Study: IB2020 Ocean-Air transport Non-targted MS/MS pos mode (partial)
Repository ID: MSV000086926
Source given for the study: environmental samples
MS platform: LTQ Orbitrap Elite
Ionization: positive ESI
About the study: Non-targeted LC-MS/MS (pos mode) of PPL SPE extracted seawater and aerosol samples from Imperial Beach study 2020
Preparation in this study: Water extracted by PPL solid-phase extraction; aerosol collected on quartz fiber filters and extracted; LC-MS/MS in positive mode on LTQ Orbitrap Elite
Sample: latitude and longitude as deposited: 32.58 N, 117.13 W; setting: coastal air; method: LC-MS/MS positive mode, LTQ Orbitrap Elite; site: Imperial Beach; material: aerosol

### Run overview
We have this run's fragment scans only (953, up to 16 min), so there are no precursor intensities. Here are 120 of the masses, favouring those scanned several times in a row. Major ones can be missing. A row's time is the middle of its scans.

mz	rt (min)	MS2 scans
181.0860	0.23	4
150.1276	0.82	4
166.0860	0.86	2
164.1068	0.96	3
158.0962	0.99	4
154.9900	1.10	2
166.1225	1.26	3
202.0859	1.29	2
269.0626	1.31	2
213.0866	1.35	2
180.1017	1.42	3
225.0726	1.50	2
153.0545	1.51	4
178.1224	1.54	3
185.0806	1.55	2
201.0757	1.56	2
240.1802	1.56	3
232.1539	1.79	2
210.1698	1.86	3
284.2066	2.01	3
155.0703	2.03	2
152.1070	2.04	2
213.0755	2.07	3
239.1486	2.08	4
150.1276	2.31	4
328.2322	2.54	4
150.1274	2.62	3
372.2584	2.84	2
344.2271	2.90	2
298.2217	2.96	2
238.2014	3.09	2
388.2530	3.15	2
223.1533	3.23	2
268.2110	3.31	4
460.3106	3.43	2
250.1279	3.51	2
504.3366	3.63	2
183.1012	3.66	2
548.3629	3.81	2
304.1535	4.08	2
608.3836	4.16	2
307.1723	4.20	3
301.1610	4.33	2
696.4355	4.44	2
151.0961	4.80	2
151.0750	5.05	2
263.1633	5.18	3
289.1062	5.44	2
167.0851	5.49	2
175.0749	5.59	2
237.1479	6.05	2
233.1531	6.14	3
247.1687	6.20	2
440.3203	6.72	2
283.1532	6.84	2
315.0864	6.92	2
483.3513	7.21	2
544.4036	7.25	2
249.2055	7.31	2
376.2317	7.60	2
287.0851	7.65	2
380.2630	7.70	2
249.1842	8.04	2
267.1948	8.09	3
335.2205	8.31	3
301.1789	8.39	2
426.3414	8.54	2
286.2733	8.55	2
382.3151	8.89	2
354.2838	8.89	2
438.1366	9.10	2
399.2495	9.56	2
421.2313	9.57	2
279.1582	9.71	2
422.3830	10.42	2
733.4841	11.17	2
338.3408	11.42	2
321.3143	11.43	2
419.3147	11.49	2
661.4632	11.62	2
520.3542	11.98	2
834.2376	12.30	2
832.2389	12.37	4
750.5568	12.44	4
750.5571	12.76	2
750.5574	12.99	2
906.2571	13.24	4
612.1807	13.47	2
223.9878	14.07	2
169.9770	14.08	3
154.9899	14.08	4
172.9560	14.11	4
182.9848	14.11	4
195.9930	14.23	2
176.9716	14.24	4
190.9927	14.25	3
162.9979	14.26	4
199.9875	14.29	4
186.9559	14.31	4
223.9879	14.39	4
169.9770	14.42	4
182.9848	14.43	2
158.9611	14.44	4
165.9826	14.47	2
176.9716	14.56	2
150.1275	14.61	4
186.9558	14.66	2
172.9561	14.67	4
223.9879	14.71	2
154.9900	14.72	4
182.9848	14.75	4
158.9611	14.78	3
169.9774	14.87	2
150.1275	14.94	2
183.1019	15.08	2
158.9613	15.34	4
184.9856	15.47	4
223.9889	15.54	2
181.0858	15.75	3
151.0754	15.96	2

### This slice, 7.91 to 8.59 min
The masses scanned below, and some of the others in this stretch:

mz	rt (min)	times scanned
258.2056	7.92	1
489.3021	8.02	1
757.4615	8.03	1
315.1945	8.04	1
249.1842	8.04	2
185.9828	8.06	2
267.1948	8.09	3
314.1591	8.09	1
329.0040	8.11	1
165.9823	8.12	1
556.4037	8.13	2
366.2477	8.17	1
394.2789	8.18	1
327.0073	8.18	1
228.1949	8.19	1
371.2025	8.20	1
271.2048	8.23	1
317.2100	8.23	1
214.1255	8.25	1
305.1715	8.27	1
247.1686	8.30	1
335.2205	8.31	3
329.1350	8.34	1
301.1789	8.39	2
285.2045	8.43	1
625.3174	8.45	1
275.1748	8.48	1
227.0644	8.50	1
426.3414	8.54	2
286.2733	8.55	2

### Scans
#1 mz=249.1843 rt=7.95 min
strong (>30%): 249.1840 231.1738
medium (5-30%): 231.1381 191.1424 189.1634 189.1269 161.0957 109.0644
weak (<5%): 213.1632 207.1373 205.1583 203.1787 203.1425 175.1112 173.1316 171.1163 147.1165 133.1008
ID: Ion formula C16H25O2+; adduct and structure open. (p = 1.00).
Assigned peaks: m/z 109.0644 C7H9O+; m/z 133.1008 C10H13+; m/z 147.1165 C11H15+; m/z 161.0957 C11H13O+ (loss of C5H12O); m/z 175.1112 C12H15O+ (loss of C4H10O); m/z 189.1269 C13H17O+ (loss of C3H8O); m/z 189.1634 C14H21+ (loss of C2H4O2); m/z 191.1424 C13H19O+ (loss of C3H6O); m/z 213.1632 C16H21+ (loss of 2 H2O); m/z 231.1738 C16H23O+ (loss of H2O); m/z 249.1840 C16H25O2+ precursor

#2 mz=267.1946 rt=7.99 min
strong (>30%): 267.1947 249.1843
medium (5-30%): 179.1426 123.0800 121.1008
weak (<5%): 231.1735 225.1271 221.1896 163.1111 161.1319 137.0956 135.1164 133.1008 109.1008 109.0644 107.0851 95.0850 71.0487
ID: Level 3: related to FA 18:2;O, with -C2H6 (-30.0470 Da). Likely C16H26O3, observed as [M+H]+. The formula is firmer than the structure.
Assigned peaks: m/z 95.0850 C7H11+; m/z 107.0851 C8H11+; m/z 109.0644 C7H9O+; m/z 109.1008 C8H13+; m/z 121.1008 C9H13+; m/z 123.0800 C8H11O+; m/z 133.1008 C10H13+; m/z 135.1164 C10H15+; m/z 137.0956 C9H13O+; m/z 161.1319 C12H17+; m/z 163.1111 C11H15O+; m/z 179.1426 C12H19O+ (loss of C4H8O2); m/z 221.1896 C15H25O+ (loss of CH2O2); m/z 231.1735 C16H23O+ (loss of 2 H2O); m/z 249.1843 C16H25O2+ (loss of H2O); m/z 267.1947 C16H27O3+ precursor

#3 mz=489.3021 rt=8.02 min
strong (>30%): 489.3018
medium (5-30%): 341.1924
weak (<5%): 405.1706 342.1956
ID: Likely formula C23H46O9 ([M+Na]+, ion C23H46NaO9+). Another ion of the same compound would help confirm this. (p = 0.90).
Assigned peaks: m/z 341.1924 C16H30NaO6+; m/z 489.3018 C23H46NaO9+ precursor

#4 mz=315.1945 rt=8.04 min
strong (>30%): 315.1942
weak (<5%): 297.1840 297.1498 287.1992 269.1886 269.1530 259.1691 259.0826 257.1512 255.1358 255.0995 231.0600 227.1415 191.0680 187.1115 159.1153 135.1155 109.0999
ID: Ion formula C20H27O3+; adduct and structure open. (p = 0.99).
Assigned peaks: m/z 109.0999 C8H13+; m/z 135.1155 C10H15+; m/z 159.1153 C12H15+; m/z 187.1115 C13H15O+; m/z 227.1415 C16H19O+ (loss of C4H8O2); m/z 259.1691 C17H23O2+ (loss of C3H4O); m/z 269.1530 C18H21O2+ (loss of C2H6O); m/z 269.1886 C19H25O+ (loss of CH2O2); m/z 287.1992 C19H27O2+ (loss of CO); m/z 297.1840 C20H25O2+ (loss of H2O); m/z 315.1942 C20H27O3+ precursor

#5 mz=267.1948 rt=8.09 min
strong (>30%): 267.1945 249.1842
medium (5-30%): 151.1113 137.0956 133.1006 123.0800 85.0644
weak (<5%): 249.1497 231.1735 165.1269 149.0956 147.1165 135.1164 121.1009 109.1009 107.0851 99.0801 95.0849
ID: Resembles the [M+H]+ spectrum of FA 18:2;O (m/z 297.2424); the precursor differs by -C2H6. Formula C16H26O3, [M+H]+. The link is tentative.
Assigned peaks: m/z 95.0849 C7H11+; m/z 99.0801 C6H11O+; m/z 107.0851 C8H11+; m/z 109.1009 C8H13+; m/z 121.1009 C9H13+; m/z 123.0800 C8H11O+; m/z 133.1006 C10H13+; m/z 135.1164 C10H15+; m/z 137.0956 C9H13O+; m/z 147.1165 C11H15+; m/z 149.0956 C10H13O+; m/z 151.1113 C10H15O+; m/z 165.1269 C11H17O+; m/z 231.1735 C16H23O+ (loss of 2 H2O); m/z 249.1842 C16H25O2+ (loss of H2O); m/z 267.1945 C16H27O3+ precursor

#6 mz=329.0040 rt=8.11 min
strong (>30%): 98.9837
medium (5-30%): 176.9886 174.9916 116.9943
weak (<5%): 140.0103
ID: Tentative composition C9H19Cl3O4P+. The selected precursor is its M+2 isotope peak. (p = 0.65)

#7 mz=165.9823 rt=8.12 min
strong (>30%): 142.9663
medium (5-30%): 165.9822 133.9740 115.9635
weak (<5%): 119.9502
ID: Likely inorganic or metal-containing ion. (p = 0.80)

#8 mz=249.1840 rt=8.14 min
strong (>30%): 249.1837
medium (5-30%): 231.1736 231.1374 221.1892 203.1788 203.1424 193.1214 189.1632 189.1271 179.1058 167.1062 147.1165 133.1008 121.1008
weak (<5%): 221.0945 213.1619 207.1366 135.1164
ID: Comes out with scan 2, and the two masses fit one molecule, C16H26O3, as [M+H]+ there and [M+H-H2O]+ here. So this ion is probably C16H25O2+.
Assigned peaks: m/z 121.1008 C9H13+; m/z 133.1008 C10H13+; m/z 135.1164 C10H15+; m/z 147.1165 C11H15+; m/z 167.1062 C10H15O2+ (loss of C6H10); m/z 179.1058 C11H15O2+ (loss of C5H10); m/z 189.1271 C13H17O+ (loss of C3H8O); m/z 189.1632 C14H21+ (loss of C2H4O2); m/z 193.1214 C12H17O2+ (loss of C4H8); m/z 203.1424 C14H19O+ (loss of C2H6O); m/z 203.1788 C15H23+ (loss of CH2O2); m/z 207.1366 C13H19O2+ (loss of C3H6); m/z 221.1892 C15H25O+ (loss of CO); m/z 231.1736 C16H23O+ (loss of H2O); m/z 249.1837 C16H25O2+ precursor

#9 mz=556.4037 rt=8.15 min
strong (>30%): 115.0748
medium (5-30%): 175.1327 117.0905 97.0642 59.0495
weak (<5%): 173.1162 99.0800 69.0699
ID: Likely formula C27H54O10 ([M+NH4]+, ion C27H58NO10+). (p = 0.94).
Assigned peaks: m/z 59.0495 C3H7O+; m/z 97.0642 C6H9O+; m/z 115.0748 C6H11O2+; m/z 117.0905 C6H13O2+; m/z 175.1327 C9H19O3+

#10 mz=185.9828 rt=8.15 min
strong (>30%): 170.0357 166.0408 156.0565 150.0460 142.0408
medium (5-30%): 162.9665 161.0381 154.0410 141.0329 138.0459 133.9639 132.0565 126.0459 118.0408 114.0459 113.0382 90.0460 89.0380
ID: Likely inorganic or metal-containing ion. A better scan would help confirm this. (p = 0.78)

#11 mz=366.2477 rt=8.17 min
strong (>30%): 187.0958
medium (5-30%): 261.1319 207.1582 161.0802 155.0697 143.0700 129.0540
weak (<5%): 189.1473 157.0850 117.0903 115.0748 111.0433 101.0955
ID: Likely formula C17H32O7 ([M+NH4]+, ion C17H36NO7+). (p = 0.98).
Assigned peaks: m/z 101.0955 C6H13O+; m/z 115.0748 C6H11O2+; m/z 129.0540 C6H9O3+; m/z 143.0700 C7H11O3+; m/z 155.0697 C8H11O3+; m/z 161.0802 C7H13O4+; m/z 187.0958 C9H15O4+; m/z 207.1582 C10H23O4+
Candidates for C17H32O7 [M+NH4]+, with the chance of each: CCCCOCCOCCOCCOC(=O)CCCCC(=O)OC (in silico) 15%; something else 85%

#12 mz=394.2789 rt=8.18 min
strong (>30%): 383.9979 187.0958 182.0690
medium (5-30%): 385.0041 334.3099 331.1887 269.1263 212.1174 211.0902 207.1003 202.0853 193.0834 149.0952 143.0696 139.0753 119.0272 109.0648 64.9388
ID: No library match. Formula: undetermined. Low-mass fragments fit 149.0952 C10H13O+, 143.0696 C7H11O3+, 139.0753 C8H11O2+, 109.0648 C7H9O+.

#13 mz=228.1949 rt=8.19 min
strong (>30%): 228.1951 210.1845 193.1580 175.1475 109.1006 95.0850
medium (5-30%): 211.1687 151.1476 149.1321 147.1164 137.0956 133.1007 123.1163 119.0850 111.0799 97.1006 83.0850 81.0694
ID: Ion formula C13H26NO2+; adduct and structure open. (p = 1.00). Likely class: Fatty Acyls.
Assigned peaks: m/z 81.0694 C6H9+; m/z 83.0850 C6H11+; m/z 95.0850 C7H11+; m/z 97.1006 C7H13+; m/z 109.1006 C8H13+; m/z 111.0799 C7H11O+; m/z 119.0850 C9H11+; m/z 123.1163 C9H15+; m/z 133.1007 C10H13+; m/z 147.1164 C11H15+; m/z 149.1321 C11H17+; m/z 151.1476 C11H19+ (loss of C2H7NO2); m/z 175.1475 C13H19+ (loss of 2 H2O + NH3); m/z 193.1580 C13H21O+ (loss of H2O + NH3); m/z 210.1845 C13H24NO+ (loss of H2O); m/z 211.1687 C13H23O2+ (loss of NH3); m/z 228.1951 C13H26NO2+ precursor

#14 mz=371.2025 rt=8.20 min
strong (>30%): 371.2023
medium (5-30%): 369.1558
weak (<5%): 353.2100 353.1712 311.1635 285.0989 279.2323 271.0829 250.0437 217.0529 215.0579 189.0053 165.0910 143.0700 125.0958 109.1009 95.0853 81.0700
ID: Appears at about the same time as scan 11, and the two masses fit one molecule, C17H32O7, as [M+NH4]+ there and [M+Na]+ here. That would make the ion C17H32NaO7+.

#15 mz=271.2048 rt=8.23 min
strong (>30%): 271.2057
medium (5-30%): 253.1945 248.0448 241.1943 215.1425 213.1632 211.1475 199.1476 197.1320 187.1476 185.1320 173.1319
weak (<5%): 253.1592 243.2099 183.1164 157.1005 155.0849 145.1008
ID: Ion formula C19H27O+; adduct and structure open. (p = 1.00).
Assigned peaks: m/z 145.1008 C11H13+; m/z 155.0849 C12H11+; m/z 157.1005 C12H13+; m/z 173.1319 C13H17+ (loss of C6H10O); m/z 183.1164 C14H15+ (loss of C5H12O); m/z 185.1320 C14H17+ (loss of C5H10O); m/z 187.1476 C14H19+ (loss of C5H8O); m/z 197.1320 C15H17+ (loss of C4H10O); m/z 199.1476 C15H19+ (loss of C4H8O); m/z 211.1475 C16H19+ (loss of C3H8O); m/z 213.1632 C16H21+ (loss of C3H6O); m/z 215.1425 C15H19O+ (loss of C4H8); m/z 241.1943 C18H25+ (loss of CH2O); m/z 243.2099 C18H27+ (loss of CO); m/z 253.1945 C19H25+ (loss of H2O); m/z 271.2057 C19H27O+ precursor

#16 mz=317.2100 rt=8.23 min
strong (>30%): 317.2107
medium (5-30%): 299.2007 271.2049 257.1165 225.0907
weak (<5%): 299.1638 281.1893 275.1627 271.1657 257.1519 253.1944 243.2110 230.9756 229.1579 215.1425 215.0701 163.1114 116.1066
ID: Ion formula C20H29O3+; adduct and structure open.

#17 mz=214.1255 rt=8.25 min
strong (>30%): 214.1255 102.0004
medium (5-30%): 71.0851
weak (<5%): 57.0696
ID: [M+H]+ of C11H19NOS: Octhilinone, CCCCCCCCn1sccc1=O. (p = 0.97).
Assigned peaks: m/z 71.0851 C5H11+ (piece *CCCCC); m/z 102.0004 C3H4NOS+; m/z 214.1255 C11H20NOS+ precursor
Candidates for C11H19NOS [M+H]+, with the chance of each: Octhilinone, CCCCCCCCn1sccc1=O 97%; something else 3%

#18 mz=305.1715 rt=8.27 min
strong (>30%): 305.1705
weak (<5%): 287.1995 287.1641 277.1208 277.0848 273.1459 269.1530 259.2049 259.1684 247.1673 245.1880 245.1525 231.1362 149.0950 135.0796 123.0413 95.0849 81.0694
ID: Tentative composition C16H26NaO4+. A better scan would help confirm this.

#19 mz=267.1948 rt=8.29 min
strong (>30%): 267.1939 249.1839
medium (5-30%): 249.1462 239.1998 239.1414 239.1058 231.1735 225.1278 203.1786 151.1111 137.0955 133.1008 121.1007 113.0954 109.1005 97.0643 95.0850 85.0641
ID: Ion formula C16H27O3+; adduct and structure open. (p = 1.00).
Assigned peaks: m/z 85.0641 C5H9O+; m/z 95.0850 C7H11+; m/z 97.0643 C6H9O+; m/z 109.1005 C8H13+; m/z 113.0954 C7H13O+; m/z 121.1007 C9H13+; m/z 133.1008 C10H13+; m/z 137.0955 C9H13O+; m/z 151.1111 C10H15O+; m/z 203.1786 C15H23+ (loss of CH2O2 + H2O); m/z 231.1735 C16H23O+ (loss of 2 H2O); m/z 239.1998 C15H27O2+ (loss of CO); m/z 249.1839 C16H25O2+ (loss of H2O); m/z 267.1939 C16H27O3+ precursor

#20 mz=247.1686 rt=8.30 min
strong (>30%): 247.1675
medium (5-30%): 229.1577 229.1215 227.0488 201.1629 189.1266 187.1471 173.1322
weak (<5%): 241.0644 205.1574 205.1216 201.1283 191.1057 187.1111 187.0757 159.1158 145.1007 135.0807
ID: Ion formula C16H23O2+; adduct and structure open. (p = 0.99).
Assigned peaks: m/z 135.0807 C9H11O+; m/z 145.1007 C11H13+; m/z 159.1158 C12H15+ (loss of C4H8O2); m/z 173.1322 C13H17+ (loss of C3H6O2); m/z 187.1111 C13H15O+ (loss of C3H8O); m/z 187.1471 C14H19+ (loss of C2H4O2); m/z 189.1266 C13H17O+ (loss of C3H6O); m/z 191.1057 C12H15O2+ (loss of C4H8); m/z 201.1629 C15H21+ (loss of CH2O2); m/z 205.1216 C13H17O2+ (loss of C3H6); m/z 205.1574 C14H21O+ (loss of C2H2O); m/z 229.1577 C16H21O+ (loss of H2O); m/z 247.1675 C16H23O2+ precursor

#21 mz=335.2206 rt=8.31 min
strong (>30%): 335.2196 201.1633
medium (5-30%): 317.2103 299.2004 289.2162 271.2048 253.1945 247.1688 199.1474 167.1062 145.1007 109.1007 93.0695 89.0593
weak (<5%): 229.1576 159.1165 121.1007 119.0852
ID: Ion formula C20H31O4+; adduct and structure open. (p = 1.00).
Assigned peaks: m/z 93.0695 C7H9+; m/z 109.1007 C8H13+; m/z 119.0852 C9H11+; m/z 121.1007 C9H13+; m/z 145.1007 C11H13+; m/z 167.1062 C10H15O2+; m/z 199.1474 C15H19+; m/z 201.1633 C15H21+; m/z 247.1688 C16H23O2+ (loss of C4H8O2); m/z 253.1945 C19H25+; m/z 271.2048 C19H27O+ (loss of CH2O2 + H2O); m/z 289.2162 C19H29O2+ (loss of CH2O2); m/z 299.2004 C20H27O2+ (loss of 2 H2O); m/z 317.2103 C20H29O3+ (loss of H2O); m/z 335.2196 C20H31O4+ precursor

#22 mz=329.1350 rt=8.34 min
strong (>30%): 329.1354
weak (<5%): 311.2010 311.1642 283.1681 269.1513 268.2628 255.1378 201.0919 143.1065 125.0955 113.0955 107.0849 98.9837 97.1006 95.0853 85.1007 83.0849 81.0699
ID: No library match. Formula candidates: C12H26O8P+ 0.25. Low-mass fragments fit 143.1065 C8H15O2+, 125.0955 C8H13O+, 113.0955 C7H13O+, 107.0849 C8H11+, 97.1006 C7H13+, 95.0853 C7H11+, 85.1007 C6H13+, 83.0849 C6H11+, 81.0699 C6H9+.

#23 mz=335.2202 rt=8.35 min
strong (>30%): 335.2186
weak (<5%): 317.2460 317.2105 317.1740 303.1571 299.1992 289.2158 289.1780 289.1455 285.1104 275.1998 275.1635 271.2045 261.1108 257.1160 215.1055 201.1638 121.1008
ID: Tentative composition C20H31O4+. (p = 0.55).
Assigned peaks: m/z 121.1008 C9H13+; m/z 201.1638 C15H21+; m/z 271.2045 C19H27O+ (loss of CH2O2 + H2O); m/z 275.1635 C17H23O3+ (loss of C3H8O); m/z 275.1998 C18H27O2+ (loss of C2H4O2); m/z 289.1780 C18H25O3+ (loss of C2H6O); m/z 289.2158 C19H29O2+ (loss of CH2O2); m/z 299.1992 C20H27O2+ (loss of 2 H2O); m/z 317.2105 C20H29O3+ (loss of H2O); m/z 335.2186 C20H31O4+ precursor

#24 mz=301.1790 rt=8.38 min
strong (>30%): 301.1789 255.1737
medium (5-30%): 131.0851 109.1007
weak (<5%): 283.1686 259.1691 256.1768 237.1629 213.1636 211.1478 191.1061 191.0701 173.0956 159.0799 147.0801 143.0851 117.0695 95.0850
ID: Ion formula C19H25O3+; adduct and structure open. (p = 1.00). Likely class: Prenol lipids.
Assigned peaks: m/z 109.1007 C8H13+; m/z 131.0851 C10H11+; m/z 143.0851 C11H11+; m/z 173.0956 C12H13O+; m/z 211.1478 C16H19+ (loss of C3H6O3); m/z 237.1629 C18H21+ (loss of CH2O2 + H2O); m/z 255.1737 C18H23O+ (loss of CH2O2); m/z 283.1686 C19H23O2+ (loss of H2O); m/z 301.1789 C19H25O3+ precursor

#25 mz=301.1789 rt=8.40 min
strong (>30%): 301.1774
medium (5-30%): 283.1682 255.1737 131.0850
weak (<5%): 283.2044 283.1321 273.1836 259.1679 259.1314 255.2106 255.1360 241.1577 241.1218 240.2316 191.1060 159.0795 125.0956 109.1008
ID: Ion formula C19H25O3+; adduct and structure open. (p = 1.00).
Assigned peaks: m/z 109.1008 C8H13+; m/z 125.0956 C8H13O+; m/z 131.0850 C10H11+; m/z 159.0795 C11H11O+; m/z 191.1060 C12H15O2+; m/z 241.1218 C16H17O2+ (loss of C3H8O); m/z 241.1577 C17H21O+ (loss of C2H4O2); m/z 255.1737 C18H23O+ (loss of CH2O2); m/z 259.1314 C16H19O3+ (loss of C3H6); m/z 259.1679 C17H23O2+ (loss of C2H2O); m/z 273.1836 C18H25O2+ (loss of CO); m/z 283.1682 C19H23O2+ (loss of H2O); m/z 301.1774 C19H25O3+ precursor

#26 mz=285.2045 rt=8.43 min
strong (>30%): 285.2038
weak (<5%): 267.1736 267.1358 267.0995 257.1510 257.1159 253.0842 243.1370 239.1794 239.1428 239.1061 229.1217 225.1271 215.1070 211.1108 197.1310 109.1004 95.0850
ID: Tentative composition C16H29O4+. Another ion of the same compound would help confirm this.

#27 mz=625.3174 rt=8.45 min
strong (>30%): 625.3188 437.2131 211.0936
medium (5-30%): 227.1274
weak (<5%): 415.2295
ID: Tentative composition C30H50NaO12+.
Assigned peaks: m/z 211.0936 C9H16NaO4+; m/z 227.1274 C12H19O4+; m/z 415.2295 C19H36NaO8+; m/z 437.2131 C21H34NaO8+; m/z 625.3188 C30H50NaO12+ precursor

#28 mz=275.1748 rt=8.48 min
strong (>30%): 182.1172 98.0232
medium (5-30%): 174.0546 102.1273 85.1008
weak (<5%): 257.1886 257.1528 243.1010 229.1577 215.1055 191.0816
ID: Likely formula C16H22N2O2 ([M+H]+, ion C16H23N2O2+). (p = 0.97).
Assigned peaks: m/z 85.1008 C6H13+; m/z 98.0232 C4H4NO2+; m/z 102.1273 C6H16N+; m/z 174.0546 C10H8NO2+; m/z 182.1172 C10H16NO2+ (loss of C6H7N)

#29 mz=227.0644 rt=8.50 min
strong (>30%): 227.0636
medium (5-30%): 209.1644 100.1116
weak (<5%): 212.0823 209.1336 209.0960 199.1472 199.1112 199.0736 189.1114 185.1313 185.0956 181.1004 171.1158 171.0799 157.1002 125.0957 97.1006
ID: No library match. Formula: undetermined.

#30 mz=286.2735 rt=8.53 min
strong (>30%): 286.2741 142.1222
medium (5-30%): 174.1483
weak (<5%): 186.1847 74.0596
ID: Ion formula C17H36NO2+; adduct and structure open. (p = 0.99).
Assigned peaks: m/z 142.1222 C8H16NO+; m/z 174.1483 C9H20NO2+; m/z 286.2741 C17H36NO2+ precursor

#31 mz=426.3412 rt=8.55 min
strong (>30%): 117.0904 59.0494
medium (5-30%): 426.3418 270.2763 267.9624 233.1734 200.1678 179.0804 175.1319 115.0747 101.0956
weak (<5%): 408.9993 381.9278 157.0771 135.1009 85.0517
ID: Likely formula C21H44O7 ([M+NH4]+, ion C21H48NO7+). (p = 0.95).
Assigned peaks: m/z 59.0494 C3H7O+; m/z 101.0956 C6H13O+; m/z 115.0747 C6H11O2+; m/z 117.0904 C6H13O2+; m/z 135.1009 C6H15O3+; m/z 175.1319 C9H19O3+; m/z 233.1734 C12H25O4+; m/z 426.3418 C21H48NO7+ precursor
Candidates for C21H44O7 [M+NH4]+, with the chance of each: CC(O)COC(C)COC(C)COC(C)COC(C)COC(C)COC(C)C (in silico) 10%; CC(C)OC(C)COC(C)COC(C)COC(C)COC(C)COC(C)CO 5%; something else 85%

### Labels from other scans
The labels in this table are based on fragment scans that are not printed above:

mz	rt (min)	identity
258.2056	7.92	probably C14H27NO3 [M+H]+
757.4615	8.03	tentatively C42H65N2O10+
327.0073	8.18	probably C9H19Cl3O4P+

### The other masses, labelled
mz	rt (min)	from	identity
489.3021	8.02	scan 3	probably C23H46O9 [M+Na]+
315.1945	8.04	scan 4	C20H27O3+
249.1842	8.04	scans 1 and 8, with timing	probably [M+H-H2O]+ of the molecule that gives 267.1948 (C16H26O3)
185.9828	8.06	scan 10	probably an inorganic or metal-containing ion
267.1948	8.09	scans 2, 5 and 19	probably C16H26O3 [M+H]+
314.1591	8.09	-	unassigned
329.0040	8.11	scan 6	perhaps an isotope peak of C9H19Cl3O4P+
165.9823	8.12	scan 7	probably an inorganic or metal-containing ion
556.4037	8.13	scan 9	probably C27H54O10 [M+NH4]+
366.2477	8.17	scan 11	probably C17H32O7 [M+NH4]+
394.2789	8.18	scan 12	unassigned
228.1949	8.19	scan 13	C13H26NO2+
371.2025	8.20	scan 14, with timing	probably [M+Na]+ of the molecule that gives 366.2477 (C17H32O7)
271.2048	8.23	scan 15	C19H27O+
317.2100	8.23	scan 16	probably C20H29O3+
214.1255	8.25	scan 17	Octhilinone, C11H19NOS [M+H]+, usually a lab contaminant
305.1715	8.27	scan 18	tentatively C16H26NaO4+
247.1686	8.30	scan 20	C16H23O2+
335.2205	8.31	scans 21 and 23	C20H31O4+
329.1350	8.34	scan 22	unassigned
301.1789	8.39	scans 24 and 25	C19H25O3+
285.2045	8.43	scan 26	tentatively C16H29O4+
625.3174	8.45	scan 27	tentatively C30H50NaO12+
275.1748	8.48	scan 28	probably C16H22N2O2 [M+H]+
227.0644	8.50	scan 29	unassigned
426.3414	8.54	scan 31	probably C21H44O7 [M+NH4]+
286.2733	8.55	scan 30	C17H36NO2+

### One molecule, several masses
- At 8.09 min, 2 masses probably come from one molecule, C16H26O3: 267.1948 [M+H]+ and 249.1842 [M+H-H2O]+.
- At 8.17 min, 2 masses probably come from one molecule, C17H32O7: 366.2477 [M+NH4]+ and 371.2025 [M+Na]+.